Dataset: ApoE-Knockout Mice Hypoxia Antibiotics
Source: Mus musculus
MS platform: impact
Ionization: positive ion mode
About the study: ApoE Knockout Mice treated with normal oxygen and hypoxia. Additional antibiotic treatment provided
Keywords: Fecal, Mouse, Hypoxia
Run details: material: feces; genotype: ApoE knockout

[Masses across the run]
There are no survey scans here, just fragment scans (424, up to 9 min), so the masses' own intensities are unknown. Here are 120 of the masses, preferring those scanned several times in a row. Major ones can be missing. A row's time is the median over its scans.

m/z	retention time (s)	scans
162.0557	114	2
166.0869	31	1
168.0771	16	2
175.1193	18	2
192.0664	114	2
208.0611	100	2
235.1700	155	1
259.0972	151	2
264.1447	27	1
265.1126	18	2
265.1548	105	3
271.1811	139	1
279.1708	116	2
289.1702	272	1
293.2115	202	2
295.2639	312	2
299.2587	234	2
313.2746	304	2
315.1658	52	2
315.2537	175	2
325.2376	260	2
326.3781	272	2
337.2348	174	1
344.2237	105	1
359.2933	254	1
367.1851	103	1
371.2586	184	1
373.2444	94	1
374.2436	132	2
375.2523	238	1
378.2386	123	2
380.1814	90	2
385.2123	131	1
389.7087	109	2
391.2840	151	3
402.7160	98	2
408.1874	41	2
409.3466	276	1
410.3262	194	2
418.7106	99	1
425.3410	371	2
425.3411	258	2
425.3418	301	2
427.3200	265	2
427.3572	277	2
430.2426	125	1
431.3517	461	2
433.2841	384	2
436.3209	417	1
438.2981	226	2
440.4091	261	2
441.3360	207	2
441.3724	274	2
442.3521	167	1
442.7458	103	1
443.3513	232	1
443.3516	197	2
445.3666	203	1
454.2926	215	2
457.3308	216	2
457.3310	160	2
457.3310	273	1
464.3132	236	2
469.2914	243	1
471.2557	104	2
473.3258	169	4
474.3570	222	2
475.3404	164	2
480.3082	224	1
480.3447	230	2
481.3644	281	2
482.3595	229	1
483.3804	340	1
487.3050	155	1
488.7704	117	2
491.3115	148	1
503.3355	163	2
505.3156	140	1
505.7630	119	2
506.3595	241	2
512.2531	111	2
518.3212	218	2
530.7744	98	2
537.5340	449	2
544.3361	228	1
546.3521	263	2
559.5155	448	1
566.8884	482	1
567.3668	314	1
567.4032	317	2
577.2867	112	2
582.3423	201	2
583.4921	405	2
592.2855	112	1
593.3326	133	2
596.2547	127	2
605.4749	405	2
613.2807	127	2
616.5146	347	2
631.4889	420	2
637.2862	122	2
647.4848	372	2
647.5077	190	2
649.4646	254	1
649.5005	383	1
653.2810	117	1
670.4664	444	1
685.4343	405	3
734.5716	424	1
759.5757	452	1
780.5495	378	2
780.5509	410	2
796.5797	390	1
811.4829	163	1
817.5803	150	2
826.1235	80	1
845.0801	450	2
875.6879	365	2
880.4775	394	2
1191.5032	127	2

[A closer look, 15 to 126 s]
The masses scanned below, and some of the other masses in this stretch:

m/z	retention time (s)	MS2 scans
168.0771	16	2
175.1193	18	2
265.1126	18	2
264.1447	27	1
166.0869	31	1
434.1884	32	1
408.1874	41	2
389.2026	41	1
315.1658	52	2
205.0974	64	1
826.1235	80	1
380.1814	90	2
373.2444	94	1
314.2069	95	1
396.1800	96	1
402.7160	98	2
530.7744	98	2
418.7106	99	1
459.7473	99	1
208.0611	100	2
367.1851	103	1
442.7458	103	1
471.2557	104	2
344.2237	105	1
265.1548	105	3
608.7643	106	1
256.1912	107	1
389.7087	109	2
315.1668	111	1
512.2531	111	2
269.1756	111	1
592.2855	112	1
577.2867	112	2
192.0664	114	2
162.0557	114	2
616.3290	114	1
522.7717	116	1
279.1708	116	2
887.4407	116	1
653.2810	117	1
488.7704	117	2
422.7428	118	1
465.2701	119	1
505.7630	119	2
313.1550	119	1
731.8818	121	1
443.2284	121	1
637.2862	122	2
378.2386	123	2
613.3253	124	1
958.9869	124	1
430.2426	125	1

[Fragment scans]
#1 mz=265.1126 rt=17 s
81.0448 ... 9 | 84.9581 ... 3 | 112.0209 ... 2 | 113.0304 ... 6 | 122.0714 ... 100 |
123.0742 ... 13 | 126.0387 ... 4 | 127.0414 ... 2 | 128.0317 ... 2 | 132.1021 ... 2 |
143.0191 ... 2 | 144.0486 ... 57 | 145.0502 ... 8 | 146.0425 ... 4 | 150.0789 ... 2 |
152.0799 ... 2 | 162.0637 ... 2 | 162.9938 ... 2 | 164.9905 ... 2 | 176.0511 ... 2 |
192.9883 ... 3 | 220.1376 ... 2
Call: [M]+ of C12H17N4OS. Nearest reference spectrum Thiamine, Cc1ncc(C[n+]2csc(CCO)c2C)c(=N)[nH]1; the fit is partial, so an isomer is as likely. Class: Diazines.
Annotated peaks:
- m/z 144.0486 C6H10NOS+ loss of C6H7N3
- m/z 122.0714 C6H8N3+ loss of C6H9NOS
- m/z 112.0209 C5H6NS+ loss of C7H11N3O
- m/z 81.0448 C4H5N2+ loss of C8H12N2OS

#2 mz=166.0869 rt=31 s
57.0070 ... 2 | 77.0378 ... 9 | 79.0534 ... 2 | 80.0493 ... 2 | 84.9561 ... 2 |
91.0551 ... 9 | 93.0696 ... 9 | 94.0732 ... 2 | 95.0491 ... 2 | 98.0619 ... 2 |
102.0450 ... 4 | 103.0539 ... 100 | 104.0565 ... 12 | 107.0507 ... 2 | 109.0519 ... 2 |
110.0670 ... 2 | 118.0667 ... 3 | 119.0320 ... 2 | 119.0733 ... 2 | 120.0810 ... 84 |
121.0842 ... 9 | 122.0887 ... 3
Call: Level 3: C9H11NO2 | [M+H]+ | Phenylalanine or isomer | NC(Cc1ccccc1)C(=O)O. Class: Organic acids and derivatives > Carboxylic acids and derivatives.
Annotated peaks:
- m/z 120.0810 C8H10N+ loss of CH2O2
- m/z 103.0539 C8H7+ loss of CH5NO2
- m/z 93.0696 C7H9+ loss of C2H3NO2
- m/z 91.0551 C7H7+ loss of C2H5NO2
- m/z 79.0534 C6H7+ loss of C3H5NO2

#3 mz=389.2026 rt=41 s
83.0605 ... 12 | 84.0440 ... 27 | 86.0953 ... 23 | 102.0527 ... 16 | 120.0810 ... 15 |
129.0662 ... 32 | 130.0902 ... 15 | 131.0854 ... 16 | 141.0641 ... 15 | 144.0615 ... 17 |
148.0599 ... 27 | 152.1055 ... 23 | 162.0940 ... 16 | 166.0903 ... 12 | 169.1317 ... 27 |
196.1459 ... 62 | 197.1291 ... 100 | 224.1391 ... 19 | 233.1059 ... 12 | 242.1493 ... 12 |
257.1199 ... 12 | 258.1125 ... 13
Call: Low-mass fragments fit 131.0854 C10H11+, 120.0810 C8H10N+, 86.0953 C5H12N+, 84.0440 C4H6NO+, 83.0605 C4H7N2+.

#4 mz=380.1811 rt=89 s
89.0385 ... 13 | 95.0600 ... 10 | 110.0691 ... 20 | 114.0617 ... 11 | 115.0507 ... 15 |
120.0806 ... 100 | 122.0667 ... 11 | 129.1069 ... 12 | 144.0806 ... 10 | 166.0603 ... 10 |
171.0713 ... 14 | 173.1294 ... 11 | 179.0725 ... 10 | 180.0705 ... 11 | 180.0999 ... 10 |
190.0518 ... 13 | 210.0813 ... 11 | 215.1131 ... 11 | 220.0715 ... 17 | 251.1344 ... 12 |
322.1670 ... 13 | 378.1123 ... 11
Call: Low-mass fragments fit 144.0806 C10H10N+, 120.0806 C8H10N+, 95.0600 C5H7N2+, 89.0385 C7H5+.

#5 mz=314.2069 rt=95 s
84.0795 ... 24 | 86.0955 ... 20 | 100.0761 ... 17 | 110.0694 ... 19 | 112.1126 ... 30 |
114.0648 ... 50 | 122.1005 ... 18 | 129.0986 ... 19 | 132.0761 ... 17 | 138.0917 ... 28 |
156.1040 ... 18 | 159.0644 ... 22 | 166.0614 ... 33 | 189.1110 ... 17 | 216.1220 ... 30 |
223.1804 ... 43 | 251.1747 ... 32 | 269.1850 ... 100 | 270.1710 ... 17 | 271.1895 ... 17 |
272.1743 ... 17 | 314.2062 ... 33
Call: Precursor loses CH3NO to 269.1850. Low-mass fragments fit 112.1126 C7H14N+, 86.0955 C5H12N+.

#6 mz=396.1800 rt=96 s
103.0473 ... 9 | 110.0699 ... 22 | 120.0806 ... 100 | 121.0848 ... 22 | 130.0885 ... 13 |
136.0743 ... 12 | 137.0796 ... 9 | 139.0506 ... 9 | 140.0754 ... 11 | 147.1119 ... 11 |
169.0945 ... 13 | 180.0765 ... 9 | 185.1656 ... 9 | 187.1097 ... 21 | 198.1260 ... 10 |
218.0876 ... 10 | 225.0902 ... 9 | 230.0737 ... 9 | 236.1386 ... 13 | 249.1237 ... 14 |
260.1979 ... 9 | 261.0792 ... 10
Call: Low-mass fragments fit 147.1119 C6H15N2O2+, 120.0806 C8H10N+.

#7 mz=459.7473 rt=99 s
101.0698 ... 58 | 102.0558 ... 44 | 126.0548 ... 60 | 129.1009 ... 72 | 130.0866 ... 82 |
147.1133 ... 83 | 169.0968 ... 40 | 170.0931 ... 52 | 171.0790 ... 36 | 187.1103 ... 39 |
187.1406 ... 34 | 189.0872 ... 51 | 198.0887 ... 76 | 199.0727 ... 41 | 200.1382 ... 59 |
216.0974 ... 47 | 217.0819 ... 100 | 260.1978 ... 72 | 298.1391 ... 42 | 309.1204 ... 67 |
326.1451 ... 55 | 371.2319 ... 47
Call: Low-mass fragments fit 102.0558 C4H8NO2+, 101.0698 C4H9N2O+.

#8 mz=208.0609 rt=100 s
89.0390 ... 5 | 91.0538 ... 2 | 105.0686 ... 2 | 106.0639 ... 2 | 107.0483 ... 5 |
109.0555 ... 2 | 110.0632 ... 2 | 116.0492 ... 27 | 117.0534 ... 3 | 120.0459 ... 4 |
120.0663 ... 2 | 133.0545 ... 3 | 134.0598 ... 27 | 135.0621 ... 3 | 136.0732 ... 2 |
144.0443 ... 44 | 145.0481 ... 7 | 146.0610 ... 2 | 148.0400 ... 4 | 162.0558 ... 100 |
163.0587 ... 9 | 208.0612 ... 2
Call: C10H10NO4+; most likely C10H9NO4 as [M+H]+. No structure assigned. (p = 0.98). Class: Indoles and derivatives.
Annotated peaks:
- m/z 208.0612 precursor
- m/z 162.0558 C9H8NO2+ loss of CH2O2
- m/z 148.0400 C8H6NO2+ loss of C2H4O2
- m/z 144.0443 C9H6NO+ loss of CH2O2 + H2O
- m/z 134.0598 C8H8NO+ loss of C2H2O3
- m/z 116.0492 C8H6N+ loss of C2H4O4
- m/z 107.0483 C7H7O+ loss of C3H3NO3
- m/z 89.0390 C7H5+ loss of C3H5NO4
Chance of each structure for C10H9NO4 [M+H]+:
- 2-(7-hydroxy-2-oxo-1,3-dihydroindol-3-yl)acetic acid, O=C(O)CC1C(=O)Nc2c(O)cccc21 (0.14)
- 2-(6-hydroxy-2-oxo-1,3-dihydroindol-3-yl)acetic acid, O=C(O)CC1C(=O)Nc2cc(O)ccc21 (0.05)
- 2-(5-hydroxy-2-oxo-1,3-dihydroindol-3-yl)acetic acid, O=C(O)CC1C(=O)Nc2ccc(O)cc21 (in silico) (0.03)
- other (0.78)

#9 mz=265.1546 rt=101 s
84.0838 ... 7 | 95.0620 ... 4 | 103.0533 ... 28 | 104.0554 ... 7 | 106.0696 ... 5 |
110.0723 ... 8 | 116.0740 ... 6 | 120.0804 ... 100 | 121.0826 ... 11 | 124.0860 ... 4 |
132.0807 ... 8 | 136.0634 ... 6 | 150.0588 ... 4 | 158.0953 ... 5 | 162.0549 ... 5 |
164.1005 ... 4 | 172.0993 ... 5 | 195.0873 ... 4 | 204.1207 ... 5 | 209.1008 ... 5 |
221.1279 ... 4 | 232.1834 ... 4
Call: C14H21N2O3+; most likely C14H20N2O3 as [M+H]+. No structure assigned. (p = 0.94). Class: Carboxylic acids and derivatives.
Annotated peaks:
- m/z 221.1279 C12H17N2O2+ loss of C2H4O
- m/z 162.0549 C9H8NO2+ loss of C5H13NO
- m/z 158.0953 C11H12N+ loss of C3H9NO3
- m/z 132.0807 C9H10N+ loss of C5H11NO3
- m/z 120.0804 C8H10N+ loss of C6H11NO3
- m/z 103.0533 C8H7+ loss of C6H14N2O3
Chance of each structure for C14H20N2O3 [M+H]+:
- Phenylalanylvaline, CC(C)C(NC(=O)C(N)Cc1ccccc1)C(=O)O (0.22)
- other (0.78)

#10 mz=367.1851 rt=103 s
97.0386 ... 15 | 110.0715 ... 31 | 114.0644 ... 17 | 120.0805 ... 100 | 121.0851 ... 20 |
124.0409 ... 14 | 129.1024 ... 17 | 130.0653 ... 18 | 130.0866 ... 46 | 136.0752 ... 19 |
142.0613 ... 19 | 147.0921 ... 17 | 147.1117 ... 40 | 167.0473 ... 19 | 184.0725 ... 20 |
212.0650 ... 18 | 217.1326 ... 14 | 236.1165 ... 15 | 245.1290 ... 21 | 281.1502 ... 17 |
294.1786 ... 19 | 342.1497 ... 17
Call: Low-mass fragments fit 147.1117 C6H15N2O2+, 130.0653 C9H8N+, 120.0805 C8H10N+.

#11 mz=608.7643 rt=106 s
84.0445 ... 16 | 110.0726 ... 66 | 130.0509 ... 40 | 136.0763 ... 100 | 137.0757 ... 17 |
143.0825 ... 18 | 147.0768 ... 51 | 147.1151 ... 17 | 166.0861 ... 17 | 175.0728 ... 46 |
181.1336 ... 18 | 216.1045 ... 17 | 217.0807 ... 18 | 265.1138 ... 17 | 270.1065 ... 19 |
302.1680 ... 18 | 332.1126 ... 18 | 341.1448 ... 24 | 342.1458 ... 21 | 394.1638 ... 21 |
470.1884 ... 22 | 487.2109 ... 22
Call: Low-mass fragments fit 136.0763 C8H10NO+, 84.0445 C4H6NO+.

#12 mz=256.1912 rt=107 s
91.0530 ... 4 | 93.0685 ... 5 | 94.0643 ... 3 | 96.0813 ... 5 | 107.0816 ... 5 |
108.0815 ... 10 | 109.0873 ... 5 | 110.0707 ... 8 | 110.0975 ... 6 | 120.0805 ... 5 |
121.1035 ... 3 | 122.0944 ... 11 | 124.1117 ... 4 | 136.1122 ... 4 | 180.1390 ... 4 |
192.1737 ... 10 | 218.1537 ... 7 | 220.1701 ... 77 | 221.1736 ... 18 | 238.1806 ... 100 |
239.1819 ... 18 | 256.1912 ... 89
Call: C14H26NO3+; most likely C14H25NO3 as [M+H]+. No structure assigned. (p = 0.91).
Annotated peaks:
- m/z 256.1912 precursor
- m/z 238.1806 C14H24NO2+ loss of H2O
- m/z 220.1701 C14H22NO+ loss of 2 H2O
- m/z 192.1737 C13H22N+ loss of CH2O2 + H2O
- m/z 120.0805 C8H10N+
- m/z 110.0975 C7H12N+ loss of C7H14O3
- m/z 108.0815 C7H10N+ loss of C7H16O3
- m/z 96.0813 C6H10N+ loss of C8H16O3

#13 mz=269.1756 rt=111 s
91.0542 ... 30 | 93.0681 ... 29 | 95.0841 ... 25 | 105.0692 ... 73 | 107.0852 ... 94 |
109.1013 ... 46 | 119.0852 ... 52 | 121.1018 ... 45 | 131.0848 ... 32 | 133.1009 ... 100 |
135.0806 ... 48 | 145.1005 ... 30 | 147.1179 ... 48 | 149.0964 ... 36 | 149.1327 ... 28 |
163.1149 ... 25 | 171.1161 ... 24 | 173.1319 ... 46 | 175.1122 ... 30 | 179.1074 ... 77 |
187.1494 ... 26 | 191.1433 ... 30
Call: Level 3: related to the [M+H]+ ion of artemisinin, CC1CCC2C(C)C(=O)OC3OC4(C)CCC1C32OO4, with +H2 -O (-13.9793 Da). Likely C15H24O4, observed as [M+H]+. Treat the relationship as a lead only.
Annotated peaks:
- m/z 191.1433 C13H19O+ loss of C2H6O3
- m/z 187.1494 C14H19+
- m/z 179.1074 C11H15O2+ loss of C4H10O2
- m/z 175.1122 C12H15O+
- m/z 173.1319 C13H17+
- m/z 149.1327 C11H17+ loss of C4H8O4
- m/z 149.0964 C10H13O+ loss of C5H12O3
- m/z 147.1179 C11H15+ loss of C4H10O4
- m/z 145.1005 C11H13+
- m/z 135.0806 C9H11O+ loss of C6H14O3
- m/z 133.1009 C10H13+ loss of C5H12O4
- m/z 131.0848 C10H11+
- m/z 121.1018 C9H13+ loss of C6H12O4
- m/z 119.0852 C9H11+ loss of C6H14O4
- m/z 109.1013 C8H13+ loss of C7H12O4
- m/z 107.0852 C8H11+ loss of C7H14O4
- m/z 105.0692 C8H9+ loss of C7H16O4
- m/z 91.0542 C7H7+ loss of C8H18O4

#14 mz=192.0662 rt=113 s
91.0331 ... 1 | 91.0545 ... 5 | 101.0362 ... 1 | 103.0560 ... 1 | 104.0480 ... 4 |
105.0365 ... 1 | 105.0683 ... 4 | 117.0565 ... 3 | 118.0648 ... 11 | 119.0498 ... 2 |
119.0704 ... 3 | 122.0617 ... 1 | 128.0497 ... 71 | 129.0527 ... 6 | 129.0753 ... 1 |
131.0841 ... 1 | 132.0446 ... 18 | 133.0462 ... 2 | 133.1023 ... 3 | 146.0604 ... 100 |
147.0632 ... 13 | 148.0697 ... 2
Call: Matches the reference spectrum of (2-oxo-2,3-dihydro-1H-indol-3-yl)acetic acid. Formula C10H9NO3, ion [M+H]+, structure O=C(O)CC1C(O)=Nc2ccccc21. Ambiguous: 2-oxo-1,2,3,4-tetrahydroquinoline-4-carboxylic acid (O=C1CC(C(=O)O)c2ccccc2N1) fits too. Compound class: Organoheterocyclic compounds / Indoles and derivatives.
Annotated peaks:
- m/z 146.0604 C9H8NO+ loss of CH2O2
- m/z 132.0446 C8H6NO+ loss of C2H4O2
- m/z 128.0497 C9H6N+ loss of CH2O2 + H2O
- m/z 118.0648 C8H8N+ loss of C2H2O3
- m/z 91.0545 C7H7+ loss of C3H3NO3

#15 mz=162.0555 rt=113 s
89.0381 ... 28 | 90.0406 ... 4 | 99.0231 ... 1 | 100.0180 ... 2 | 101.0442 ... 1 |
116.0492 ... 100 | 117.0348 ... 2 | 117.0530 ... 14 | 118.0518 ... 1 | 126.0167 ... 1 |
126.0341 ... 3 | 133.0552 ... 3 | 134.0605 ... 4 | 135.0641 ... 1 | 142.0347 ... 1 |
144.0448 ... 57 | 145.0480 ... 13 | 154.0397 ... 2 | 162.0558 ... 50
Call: C9H8NO2+; most likely C9H7NO2 as [M+H]+. No structure assigned. (p = 0.98). Class: Quinolines and derivatives.
Annotated peaks:
- m/z 162.0558 precursor
- m/z 144.0448 C9H6NO+ loss of H2O
- m/z 134.0605 C8H8NO+ loss of CO
- m/z 116.0492 C8H6N+ loss of CH2O2
- m/z 89.0381 C7H5+ loss of C2H3NO2

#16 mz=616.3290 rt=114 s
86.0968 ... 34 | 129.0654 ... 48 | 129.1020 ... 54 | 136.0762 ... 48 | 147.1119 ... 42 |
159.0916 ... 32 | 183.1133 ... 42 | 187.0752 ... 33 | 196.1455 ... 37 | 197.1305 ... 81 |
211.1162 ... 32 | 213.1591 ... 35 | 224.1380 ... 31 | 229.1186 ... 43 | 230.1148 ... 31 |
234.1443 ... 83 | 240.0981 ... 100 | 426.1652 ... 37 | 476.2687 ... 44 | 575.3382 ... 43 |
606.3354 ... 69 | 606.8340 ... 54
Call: Best ion formula, uncertain: C26H46N7O10+. This spectrum alone may not be enough to confirm it. (p = 0.59).
Annotated peaks:
- m/z 426.1652 C17H24N5O8+ loss of C9H22N2O2
- m/z 234.1443 C9H20N3O4+
- m/z 213.1591 C11H21N2O2+
- m/z 196.1455 C10H18N3O+
- m/z 187.0752 C12H11O2+
- m/z 183.1133 C9H15N2O2+
- m/z 159.0916 C10H11N2+
- m/z 147.1119 C6H15N2O2+
- m/z 136.0762 C8H10NO+
- m/z 129.1020 C6H13N2O+
- m/z 129.0654 C5H9N2O2+
- m/z 86.0968 C5H12N+

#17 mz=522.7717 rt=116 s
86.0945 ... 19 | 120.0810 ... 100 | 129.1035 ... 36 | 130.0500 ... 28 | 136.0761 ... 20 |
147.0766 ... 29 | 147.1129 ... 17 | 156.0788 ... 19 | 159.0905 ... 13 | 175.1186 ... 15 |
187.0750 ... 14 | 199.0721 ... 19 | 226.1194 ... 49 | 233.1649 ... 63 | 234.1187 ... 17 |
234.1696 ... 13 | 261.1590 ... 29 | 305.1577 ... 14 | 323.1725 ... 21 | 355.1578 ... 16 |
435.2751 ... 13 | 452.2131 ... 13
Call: Low-mass fragments fit 130.0500 C5H8NO3+, 129.1035 C6H13N2O+, 120.0810 C8H10N+.

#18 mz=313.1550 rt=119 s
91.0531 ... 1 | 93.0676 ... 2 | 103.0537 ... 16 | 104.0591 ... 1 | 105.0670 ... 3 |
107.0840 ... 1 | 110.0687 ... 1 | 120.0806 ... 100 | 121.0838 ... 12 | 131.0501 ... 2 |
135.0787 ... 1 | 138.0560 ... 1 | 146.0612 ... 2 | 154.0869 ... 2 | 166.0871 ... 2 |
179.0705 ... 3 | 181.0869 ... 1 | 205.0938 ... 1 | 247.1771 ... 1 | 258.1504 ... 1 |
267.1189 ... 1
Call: Ion formula C18H21N2O3+; adduct and structure open. (p = 1.00). Class: Carboxylic acids and derivatives.
Annotated peaks:
- m/z 120.0806 C8H10N+ loss of C10H11NO3
- m/z 103.0537 C8H7+

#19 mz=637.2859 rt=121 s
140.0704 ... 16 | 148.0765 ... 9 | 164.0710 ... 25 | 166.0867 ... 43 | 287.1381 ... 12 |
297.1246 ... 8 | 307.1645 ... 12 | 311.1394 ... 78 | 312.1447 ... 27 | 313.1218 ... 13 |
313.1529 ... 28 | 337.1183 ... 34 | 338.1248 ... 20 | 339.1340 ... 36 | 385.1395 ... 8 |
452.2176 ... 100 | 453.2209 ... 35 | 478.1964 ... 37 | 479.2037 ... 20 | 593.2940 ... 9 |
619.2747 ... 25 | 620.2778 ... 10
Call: C33H41N4O9+; most likely C33H40N4O9 as [M+H]+. No structure assigned. (p = 0.94).
Annotated peaks:
- m/z 619.2747 C33H39N4O8+ loss of H2O
- m/z 593.2940 C32H41N4O7+ loss of CO2
- m/z 478.1964 C26H28N3O6+ loss of C7H13NO3
- m/z 452.2176 C25H30N3O5+ loss of C8H11NO4
- m/z 385.1395 C20H21N2O6+
- m/z 339.1340 C19H19N2O4+
- m/z 338.1248 C16H20NO7+
- m/z 337.1183 C19H17N2O4+
- m/z 313.1218 C22H17O2+
- m/z 311.1394 C18H19N2O3+
- m/z 307.1645 C16H23N2O4+
- m/z 297.1246 C17H17N2O3+
- m/z 287.1381 C16H19N2O3+
- m/z 166.0867 C9H12NO2+
- m/z 164.0710 C9H10NO2+
- m/z 148.0765 C9H10NO+
- m/z 140.0704 C7H10NO2+
Chance of each structure for C33H40N4O9 [M+H]+:
- CC1=C(CCC(=O)O)C(=Cc2[nH]c(CC3NC(=O)C(C(O)CO)=C3C)c(C)c2CCC(=O)O)N=C1C=C1NC(=O)C(C)=C1CCO (in silico) (0.06)
- Cc1c(C=O)[nH]c(Cc2[nH]c3c(c2C)C(=O)C(C(=O)O)C3c2[nH]c(CC3NC(=O)C(CO)C3C)c(C)c2CCC(=O)O)c1CCO (in silico) (0.04)
- other (0.90)

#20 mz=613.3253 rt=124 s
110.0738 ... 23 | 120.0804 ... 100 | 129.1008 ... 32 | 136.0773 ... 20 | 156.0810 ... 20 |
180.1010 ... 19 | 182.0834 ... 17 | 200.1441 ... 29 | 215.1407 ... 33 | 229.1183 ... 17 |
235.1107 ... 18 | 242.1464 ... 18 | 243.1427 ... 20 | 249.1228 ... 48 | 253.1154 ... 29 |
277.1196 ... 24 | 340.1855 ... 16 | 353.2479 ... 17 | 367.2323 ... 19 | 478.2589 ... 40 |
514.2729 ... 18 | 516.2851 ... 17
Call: Low-mass fragments fit 156.0810 C11H10N+, 120.0804 C8H10N+.

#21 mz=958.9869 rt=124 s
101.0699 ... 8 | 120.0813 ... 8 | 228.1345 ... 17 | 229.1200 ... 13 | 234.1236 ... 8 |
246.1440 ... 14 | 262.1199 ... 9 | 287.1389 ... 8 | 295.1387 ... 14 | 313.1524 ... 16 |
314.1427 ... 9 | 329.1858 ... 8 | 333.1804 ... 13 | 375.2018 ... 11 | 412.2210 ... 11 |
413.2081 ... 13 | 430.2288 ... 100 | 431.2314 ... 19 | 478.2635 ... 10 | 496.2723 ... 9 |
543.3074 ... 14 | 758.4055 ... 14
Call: Low-mass fragments fit 120.0813 C8H10N+, 101.0699 C4H9N2O+.

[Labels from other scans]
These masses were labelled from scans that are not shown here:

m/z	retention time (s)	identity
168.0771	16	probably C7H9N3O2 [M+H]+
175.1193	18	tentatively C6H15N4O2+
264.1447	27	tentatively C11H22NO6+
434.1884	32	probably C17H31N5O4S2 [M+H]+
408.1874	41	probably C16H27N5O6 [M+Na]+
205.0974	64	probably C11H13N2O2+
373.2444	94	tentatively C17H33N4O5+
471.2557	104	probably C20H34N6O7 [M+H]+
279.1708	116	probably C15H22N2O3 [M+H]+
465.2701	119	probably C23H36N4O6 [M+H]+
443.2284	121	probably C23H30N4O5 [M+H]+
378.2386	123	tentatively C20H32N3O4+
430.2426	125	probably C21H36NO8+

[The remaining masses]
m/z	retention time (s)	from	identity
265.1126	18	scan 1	tentatively Thiamine or an isomer, C12H17N4OS [M]+
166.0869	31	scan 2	tentatively Phenylalanine or an isomer, C9H11NO2 [M+H]+
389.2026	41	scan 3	unlabelled
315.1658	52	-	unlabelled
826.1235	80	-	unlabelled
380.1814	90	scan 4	unlabelled
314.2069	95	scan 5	unlabelled
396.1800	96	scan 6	unlabelled
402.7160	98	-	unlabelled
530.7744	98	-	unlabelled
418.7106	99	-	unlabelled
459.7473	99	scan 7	unlabelled
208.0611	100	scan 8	probably C10H9NO4 [M+H]+
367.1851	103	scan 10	unlabelled
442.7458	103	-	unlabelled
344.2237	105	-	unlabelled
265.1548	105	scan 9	probably C14H20N2O3 [M+H]+
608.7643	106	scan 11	unlabelled
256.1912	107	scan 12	probably C14H25NO3 [M+H]+
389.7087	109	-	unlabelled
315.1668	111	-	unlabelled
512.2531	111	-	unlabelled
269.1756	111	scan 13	probably C15H24O4 [M+H]+
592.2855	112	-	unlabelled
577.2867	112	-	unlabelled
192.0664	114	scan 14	putatively (2-oxo-2,3-dihydro-1H-indol-3-yl)acetic acid or an isomer, C10H9NO3 [M+H]+
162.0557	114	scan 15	probably C9H7NO2 [M+H]+
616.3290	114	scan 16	tentatively C26H46N7O10+
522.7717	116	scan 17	unlabelled
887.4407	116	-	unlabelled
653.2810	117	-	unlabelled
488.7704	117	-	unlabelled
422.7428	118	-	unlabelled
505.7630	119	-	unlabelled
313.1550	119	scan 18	C18H21N2O3+
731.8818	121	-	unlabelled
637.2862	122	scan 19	probably C33H40N4O9 [M+H]+
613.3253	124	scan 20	unlabelled
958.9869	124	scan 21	unlabelled